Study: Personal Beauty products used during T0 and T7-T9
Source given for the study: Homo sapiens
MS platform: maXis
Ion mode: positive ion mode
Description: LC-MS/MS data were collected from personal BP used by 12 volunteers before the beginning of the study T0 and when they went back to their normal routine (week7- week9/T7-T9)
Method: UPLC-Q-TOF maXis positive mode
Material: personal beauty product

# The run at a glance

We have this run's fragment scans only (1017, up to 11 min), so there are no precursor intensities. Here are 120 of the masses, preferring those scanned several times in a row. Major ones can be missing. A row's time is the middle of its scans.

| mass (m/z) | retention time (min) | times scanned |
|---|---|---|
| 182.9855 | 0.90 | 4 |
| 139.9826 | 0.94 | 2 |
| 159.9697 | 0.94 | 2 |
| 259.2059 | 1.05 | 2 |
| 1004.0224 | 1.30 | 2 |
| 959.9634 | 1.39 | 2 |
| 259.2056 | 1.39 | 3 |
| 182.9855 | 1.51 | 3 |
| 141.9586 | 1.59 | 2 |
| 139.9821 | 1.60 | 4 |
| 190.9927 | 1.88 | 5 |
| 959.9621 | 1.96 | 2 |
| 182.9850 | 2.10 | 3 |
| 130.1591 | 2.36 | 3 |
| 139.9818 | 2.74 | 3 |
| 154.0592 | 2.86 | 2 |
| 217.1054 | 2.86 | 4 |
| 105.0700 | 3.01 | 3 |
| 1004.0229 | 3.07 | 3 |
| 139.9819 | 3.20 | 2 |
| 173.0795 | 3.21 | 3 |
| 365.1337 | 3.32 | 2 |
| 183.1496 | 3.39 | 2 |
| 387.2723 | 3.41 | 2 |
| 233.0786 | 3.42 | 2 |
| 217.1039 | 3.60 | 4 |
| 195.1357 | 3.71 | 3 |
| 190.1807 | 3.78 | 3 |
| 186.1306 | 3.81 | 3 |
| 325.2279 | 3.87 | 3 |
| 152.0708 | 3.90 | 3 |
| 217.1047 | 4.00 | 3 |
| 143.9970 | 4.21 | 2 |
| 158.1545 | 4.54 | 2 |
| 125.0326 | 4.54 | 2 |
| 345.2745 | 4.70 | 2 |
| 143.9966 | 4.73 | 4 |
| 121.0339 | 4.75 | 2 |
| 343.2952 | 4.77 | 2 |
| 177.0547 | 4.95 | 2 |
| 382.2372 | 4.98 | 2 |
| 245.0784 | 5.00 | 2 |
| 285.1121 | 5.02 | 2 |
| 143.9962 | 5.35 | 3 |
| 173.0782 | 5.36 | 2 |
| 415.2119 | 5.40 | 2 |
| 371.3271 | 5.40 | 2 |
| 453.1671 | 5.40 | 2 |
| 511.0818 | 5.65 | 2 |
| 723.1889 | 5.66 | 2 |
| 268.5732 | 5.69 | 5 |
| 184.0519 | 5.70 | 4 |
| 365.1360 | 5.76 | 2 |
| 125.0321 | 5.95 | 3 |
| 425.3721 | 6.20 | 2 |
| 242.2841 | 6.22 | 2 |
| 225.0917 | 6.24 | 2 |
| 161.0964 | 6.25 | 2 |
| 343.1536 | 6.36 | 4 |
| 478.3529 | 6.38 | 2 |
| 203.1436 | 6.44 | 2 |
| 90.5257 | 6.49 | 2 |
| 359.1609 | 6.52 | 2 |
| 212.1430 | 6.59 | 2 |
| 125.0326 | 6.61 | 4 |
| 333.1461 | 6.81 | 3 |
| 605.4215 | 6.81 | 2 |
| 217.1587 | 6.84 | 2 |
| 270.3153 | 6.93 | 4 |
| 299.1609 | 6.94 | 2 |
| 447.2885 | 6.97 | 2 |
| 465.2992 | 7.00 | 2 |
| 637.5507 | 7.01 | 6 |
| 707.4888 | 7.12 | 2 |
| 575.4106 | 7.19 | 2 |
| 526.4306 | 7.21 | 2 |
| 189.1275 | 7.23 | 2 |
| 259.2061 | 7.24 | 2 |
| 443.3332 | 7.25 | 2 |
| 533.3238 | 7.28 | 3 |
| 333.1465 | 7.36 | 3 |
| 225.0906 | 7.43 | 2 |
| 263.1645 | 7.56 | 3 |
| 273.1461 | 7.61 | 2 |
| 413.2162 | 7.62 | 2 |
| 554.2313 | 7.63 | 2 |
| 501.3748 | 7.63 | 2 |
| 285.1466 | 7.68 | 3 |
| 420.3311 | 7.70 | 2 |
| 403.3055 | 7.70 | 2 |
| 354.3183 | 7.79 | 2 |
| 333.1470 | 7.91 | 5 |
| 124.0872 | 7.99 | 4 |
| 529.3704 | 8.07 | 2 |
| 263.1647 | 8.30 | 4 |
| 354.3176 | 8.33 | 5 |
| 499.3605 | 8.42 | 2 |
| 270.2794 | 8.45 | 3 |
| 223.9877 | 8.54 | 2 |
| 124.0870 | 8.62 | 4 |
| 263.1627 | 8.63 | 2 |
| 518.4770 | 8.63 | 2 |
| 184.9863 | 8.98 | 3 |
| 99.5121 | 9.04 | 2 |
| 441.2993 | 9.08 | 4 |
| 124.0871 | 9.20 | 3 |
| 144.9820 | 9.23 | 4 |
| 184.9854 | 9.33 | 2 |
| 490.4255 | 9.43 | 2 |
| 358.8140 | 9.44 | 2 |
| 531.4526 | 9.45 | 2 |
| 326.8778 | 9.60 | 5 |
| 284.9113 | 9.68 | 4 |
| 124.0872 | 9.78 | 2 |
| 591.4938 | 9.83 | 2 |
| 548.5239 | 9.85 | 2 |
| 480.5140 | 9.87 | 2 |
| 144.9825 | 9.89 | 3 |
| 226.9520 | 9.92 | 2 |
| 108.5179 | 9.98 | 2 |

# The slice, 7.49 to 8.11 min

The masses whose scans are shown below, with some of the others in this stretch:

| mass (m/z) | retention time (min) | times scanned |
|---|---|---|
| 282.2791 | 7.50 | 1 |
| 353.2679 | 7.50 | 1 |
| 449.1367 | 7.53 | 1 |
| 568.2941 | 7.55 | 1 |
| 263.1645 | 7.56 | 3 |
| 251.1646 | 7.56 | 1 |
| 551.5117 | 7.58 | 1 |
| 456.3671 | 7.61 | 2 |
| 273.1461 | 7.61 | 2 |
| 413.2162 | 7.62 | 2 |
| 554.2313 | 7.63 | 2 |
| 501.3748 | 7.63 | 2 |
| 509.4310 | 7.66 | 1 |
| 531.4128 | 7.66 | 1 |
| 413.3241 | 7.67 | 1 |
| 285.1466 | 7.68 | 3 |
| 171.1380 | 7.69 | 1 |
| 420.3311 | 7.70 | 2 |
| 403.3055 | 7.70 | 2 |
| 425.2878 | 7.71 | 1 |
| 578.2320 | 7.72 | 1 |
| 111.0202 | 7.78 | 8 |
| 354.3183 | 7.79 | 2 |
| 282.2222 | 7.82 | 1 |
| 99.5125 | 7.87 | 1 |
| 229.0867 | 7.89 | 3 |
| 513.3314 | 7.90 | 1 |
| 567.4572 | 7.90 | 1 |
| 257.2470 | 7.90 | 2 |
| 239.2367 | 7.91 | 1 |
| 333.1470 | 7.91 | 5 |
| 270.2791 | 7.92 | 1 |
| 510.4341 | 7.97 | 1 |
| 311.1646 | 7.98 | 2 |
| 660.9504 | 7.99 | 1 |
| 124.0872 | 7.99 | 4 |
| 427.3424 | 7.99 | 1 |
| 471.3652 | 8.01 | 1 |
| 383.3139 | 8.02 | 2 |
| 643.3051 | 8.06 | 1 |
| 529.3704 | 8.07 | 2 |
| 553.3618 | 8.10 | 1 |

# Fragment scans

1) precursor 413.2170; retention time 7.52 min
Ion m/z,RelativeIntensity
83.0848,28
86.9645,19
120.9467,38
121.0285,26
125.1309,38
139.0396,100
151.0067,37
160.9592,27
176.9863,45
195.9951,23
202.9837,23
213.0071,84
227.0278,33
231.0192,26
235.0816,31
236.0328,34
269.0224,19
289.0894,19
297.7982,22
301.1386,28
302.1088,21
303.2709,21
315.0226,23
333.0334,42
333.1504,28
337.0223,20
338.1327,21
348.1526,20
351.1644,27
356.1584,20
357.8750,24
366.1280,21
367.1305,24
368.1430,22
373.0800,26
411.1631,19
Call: Unknown.

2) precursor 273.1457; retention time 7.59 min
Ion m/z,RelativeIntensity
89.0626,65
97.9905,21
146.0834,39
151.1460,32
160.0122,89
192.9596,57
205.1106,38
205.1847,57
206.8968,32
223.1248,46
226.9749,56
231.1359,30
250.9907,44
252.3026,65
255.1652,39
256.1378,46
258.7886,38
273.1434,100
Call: Mass differences fit C2H2O to 231.1359. Best ion formula, uncertain: C15H22NaO3+. This ion alone may not settle the call. Some main peaks are unassigned, so the spectrum may be mixed.

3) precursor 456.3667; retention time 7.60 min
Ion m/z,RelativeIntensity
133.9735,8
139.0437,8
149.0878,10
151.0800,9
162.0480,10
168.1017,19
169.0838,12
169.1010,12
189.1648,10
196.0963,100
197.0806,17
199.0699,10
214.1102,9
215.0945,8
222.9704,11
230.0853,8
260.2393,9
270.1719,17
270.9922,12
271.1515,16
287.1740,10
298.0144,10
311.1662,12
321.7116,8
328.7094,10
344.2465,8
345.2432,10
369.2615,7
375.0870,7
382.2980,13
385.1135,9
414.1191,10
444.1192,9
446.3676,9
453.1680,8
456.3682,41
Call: Tentative formulas, best first: C26H50NO5+, score 0.35.

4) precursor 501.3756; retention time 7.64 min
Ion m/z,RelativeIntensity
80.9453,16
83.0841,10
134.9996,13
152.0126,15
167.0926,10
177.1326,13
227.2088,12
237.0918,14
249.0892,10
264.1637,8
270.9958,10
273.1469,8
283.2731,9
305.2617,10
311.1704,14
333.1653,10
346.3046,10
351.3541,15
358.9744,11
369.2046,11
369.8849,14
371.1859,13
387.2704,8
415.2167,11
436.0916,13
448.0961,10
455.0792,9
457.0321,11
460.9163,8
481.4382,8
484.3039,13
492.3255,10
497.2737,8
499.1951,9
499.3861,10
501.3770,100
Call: Composition C26H54NaO7+; not identified further. This ion alone may not settle the call. Some main peaks are unassigned, so the spectrum may be mixed.

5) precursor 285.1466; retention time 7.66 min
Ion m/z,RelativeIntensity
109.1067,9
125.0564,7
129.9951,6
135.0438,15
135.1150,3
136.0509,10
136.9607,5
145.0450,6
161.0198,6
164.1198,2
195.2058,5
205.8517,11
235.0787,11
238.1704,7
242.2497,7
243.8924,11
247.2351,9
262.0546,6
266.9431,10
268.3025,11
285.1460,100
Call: Best ion formula, uncertain: C16H22NaO3+. This scan alone may not settle the call.

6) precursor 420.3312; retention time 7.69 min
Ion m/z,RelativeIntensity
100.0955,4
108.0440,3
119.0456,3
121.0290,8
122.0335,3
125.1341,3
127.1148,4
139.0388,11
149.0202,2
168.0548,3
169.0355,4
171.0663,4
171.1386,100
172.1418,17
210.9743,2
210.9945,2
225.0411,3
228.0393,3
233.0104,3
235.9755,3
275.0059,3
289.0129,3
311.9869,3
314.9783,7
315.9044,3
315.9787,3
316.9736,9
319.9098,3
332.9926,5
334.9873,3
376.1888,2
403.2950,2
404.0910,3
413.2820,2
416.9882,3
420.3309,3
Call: Best ion formula, uncertain: C22H46NO6+. This ion alone may not settle the call. Confidence 0.80.

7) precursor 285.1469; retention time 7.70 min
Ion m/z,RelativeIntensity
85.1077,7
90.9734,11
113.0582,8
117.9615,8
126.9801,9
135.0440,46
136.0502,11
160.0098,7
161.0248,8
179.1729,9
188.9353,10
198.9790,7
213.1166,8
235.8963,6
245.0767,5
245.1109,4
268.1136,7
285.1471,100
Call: Best ion formula, uncertain: C16H22NaO3+. This scan alone may not settle the call.

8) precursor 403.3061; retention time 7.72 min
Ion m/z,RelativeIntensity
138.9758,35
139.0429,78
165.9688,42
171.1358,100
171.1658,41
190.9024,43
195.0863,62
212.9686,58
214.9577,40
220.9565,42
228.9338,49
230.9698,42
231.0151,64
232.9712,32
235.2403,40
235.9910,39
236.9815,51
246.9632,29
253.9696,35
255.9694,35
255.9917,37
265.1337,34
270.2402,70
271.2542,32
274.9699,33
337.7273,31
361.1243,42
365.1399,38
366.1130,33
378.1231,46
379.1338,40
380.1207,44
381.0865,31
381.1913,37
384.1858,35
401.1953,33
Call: Best ion formula, uncertain: C22H43O6+. This scan alone may not settle the call. Some main peaks are unassigned, so the spectrum may be mixed.

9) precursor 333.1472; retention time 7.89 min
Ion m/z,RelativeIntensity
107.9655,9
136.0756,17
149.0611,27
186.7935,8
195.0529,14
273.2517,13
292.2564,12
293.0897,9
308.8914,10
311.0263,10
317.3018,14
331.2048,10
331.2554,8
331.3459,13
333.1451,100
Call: Composition C20H22NaO3+; not identified further. This ion alone may not settle the call.

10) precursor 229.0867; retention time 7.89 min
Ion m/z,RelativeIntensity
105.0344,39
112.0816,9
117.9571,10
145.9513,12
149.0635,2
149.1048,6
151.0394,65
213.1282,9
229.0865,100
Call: Mass differences fit C6H6 to 151.0394. Tentatively oxybenzone, COc1ccc(C(=O)c2ccccc2)c(O)c1 (C14H12O3, [M+H]+). Confidence 0.56.
Chance of each structure for C14H12O3 [M+H]+: 0.56 oxybenzone, COc1ccc(C(=O)c2ccccc2)c(O)c1; 0.07 (2,6-dihydroxy-4-methylphenyl)-phenylmethanone, Cc1cc(O)c(C(=O)c2ccccc2)c(O)c1; 0.03 (2-hydroxy-5-methoxyphenyl)-phenylmethanone, COc1ccc(O)c(C(=O)c2ccccc2)c1; 0.34 none of these

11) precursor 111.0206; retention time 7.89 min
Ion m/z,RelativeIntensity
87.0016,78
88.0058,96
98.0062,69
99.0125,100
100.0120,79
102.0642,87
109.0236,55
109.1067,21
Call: Best ion formula, uncertain: C2H8O3P+. Some main peaks are unassigned, so the spectrum may be mixed.

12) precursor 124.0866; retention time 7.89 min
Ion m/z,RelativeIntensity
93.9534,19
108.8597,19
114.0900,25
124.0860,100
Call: Best ion formula, uncertain: C6H10N3+. This scan alone may not settle the call.

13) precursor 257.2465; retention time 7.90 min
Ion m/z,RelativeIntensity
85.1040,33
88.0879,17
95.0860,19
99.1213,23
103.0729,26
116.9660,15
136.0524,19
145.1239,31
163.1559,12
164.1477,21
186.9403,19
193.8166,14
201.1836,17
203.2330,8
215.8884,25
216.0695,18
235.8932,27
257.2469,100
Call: Mass differences fit C4H8 to 201.1836. Composition C16H33O2+; not identified further. This scan alone may not settle the call. Some main peaks are unassigned, so the spectrum may be mixed.

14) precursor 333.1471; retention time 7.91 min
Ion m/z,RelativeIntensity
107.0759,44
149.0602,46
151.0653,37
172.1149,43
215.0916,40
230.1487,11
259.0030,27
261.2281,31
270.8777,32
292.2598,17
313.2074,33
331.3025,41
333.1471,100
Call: Composition C20H22NaO3+; not identified further. This ion alone may not settle the call. Some main peaks are unassigned, so the spectrum may be mixed.

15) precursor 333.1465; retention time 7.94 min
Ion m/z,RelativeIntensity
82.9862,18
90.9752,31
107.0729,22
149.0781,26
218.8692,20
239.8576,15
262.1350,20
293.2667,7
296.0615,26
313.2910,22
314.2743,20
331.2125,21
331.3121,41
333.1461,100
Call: Composition C20H22NaO3+; not identified further. This ion alone may not settle the call. Some main peaks are unassigned, so the spectrum may be mixed.

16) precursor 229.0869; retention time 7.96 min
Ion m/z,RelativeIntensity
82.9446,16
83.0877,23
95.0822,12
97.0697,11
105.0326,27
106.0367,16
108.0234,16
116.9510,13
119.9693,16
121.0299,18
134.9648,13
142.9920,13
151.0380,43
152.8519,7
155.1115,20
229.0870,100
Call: Ion C14H13O3+, likely [M+H]+ of C14H12O3; structure open.

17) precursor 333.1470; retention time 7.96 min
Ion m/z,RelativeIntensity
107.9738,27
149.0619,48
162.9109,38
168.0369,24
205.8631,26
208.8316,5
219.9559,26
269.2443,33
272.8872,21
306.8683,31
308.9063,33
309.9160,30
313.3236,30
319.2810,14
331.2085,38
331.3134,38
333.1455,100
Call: Composition C20H22NaO3+; not identified further. This ion alone may not settle the call. Some main peaks are unassigned, so the spectrum may be mixed.

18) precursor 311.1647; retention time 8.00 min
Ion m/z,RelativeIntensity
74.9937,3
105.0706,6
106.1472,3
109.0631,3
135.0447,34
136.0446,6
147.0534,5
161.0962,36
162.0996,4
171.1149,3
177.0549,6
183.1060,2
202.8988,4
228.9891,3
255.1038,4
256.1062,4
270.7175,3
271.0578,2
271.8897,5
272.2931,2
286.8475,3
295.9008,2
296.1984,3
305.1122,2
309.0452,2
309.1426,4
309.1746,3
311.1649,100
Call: [M+H]+ of C20H22O3, probably Avobenzone, COc1ccc(C(=O)CC(=O)c2ccc(C(C)(C)C)cc2)cc1. Confidence 0.74. Class: Linear 1,3-diarylpropanoids.
Chance of each structure for C20H22O3 [M+H]+: 0.74 Avobenzone, COc1ccc(C(=O)CC(=O)c2ccc(C(C)(C)C)cc2)cc1; 0.26 none of these

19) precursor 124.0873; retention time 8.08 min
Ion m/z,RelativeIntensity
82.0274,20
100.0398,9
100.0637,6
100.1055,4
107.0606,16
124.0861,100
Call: Mass differences fit NH3 to 107.0606. Ion C6H10N3+, likely [M+H]+ of C6H9N3; structure open.

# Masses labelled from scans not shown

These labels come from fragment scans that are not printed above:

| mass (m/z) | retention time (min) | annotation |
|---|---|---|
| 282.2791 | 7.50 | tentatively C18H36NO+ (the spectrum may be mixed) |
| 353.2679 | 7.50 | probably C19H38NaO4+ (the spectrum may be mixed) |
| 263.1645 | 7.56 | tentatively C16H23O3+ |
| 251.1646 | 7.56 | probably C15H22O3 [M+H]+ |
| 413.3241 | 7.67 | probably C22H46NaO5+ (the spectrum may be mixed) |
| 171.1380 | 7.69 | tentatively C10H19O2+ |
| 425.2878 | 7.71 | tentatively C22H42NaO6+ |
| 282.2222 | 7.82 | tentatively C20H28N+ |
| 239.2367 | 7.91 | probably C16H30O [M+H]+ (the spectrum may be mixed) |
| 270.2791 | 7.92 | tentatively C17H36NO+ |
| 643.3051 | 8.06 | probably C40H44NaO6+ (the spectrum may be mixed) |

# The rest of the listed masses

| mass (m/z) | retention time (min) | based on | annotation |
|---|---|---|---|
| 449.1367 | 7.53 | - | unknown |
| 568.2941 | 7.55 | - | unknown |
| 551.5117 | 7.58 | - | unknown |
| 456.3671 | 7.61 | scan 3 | unknown |
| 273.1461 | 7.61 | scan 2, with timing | probably [M+Na]+ of the molecule that gives 251.1646 (C15H22O3) |
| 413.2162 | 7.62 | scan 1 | unknown |
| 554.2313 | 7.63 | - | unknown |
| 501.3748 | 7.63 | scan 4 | probably C26H54NaO7+ (the spectrum may be mixed) |
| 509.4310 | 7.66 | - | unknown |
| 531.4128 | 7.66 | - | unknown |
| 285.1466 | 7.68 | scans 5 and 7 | tentatively C16H22NaO3+ |
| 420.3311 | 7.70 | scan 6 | tentatively C22H46NO6+ |
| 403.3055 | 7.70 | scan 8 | tentatively C22H43O6+ (the spectrum may be mixed) |
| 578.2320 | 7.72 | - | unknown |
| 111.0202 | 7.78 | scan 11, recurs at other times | tentatively C2H8O3P+ (the spectrum may be mixed) (perhaps background, or a peak's tail) |
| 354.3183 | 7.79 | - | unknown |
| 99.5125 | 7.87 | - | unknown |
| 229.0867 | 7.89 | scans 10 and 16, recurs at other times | tentatively oxybenzone, C14H12O3 [M+H]+ (perhaps background, or a peak's tail) |
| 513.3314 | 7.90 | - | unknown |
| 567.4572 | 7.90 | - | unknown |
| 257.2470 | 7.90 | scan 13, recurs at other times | probably C16H33O2+ (the spectrum may be mixed) (perhaps background, or a peak's tail) |
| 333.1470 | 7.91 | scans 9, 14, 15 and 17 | probably C20H22NaO3+ |
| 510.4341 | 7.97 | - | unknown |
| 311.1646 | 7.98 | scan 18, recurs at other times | likely Avobenzone, C20H22O3 [M+H]+ (perhaps background, or a peak's tail) |
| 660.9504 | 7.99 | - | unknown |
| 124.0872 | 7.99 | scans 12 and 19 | probably C6H9N3 [M+H]+ |
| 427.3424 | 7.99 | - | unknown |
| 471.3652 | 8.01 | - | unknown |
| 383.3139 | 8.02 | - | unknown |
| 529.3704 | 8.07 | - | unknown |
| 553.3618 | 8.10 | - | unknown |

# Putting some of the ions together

- At 7.56 min, 2 masses probably come from one molecule, C15H22O3: 251.1646 [M+H]+ and 273.1461 [M+Na]+.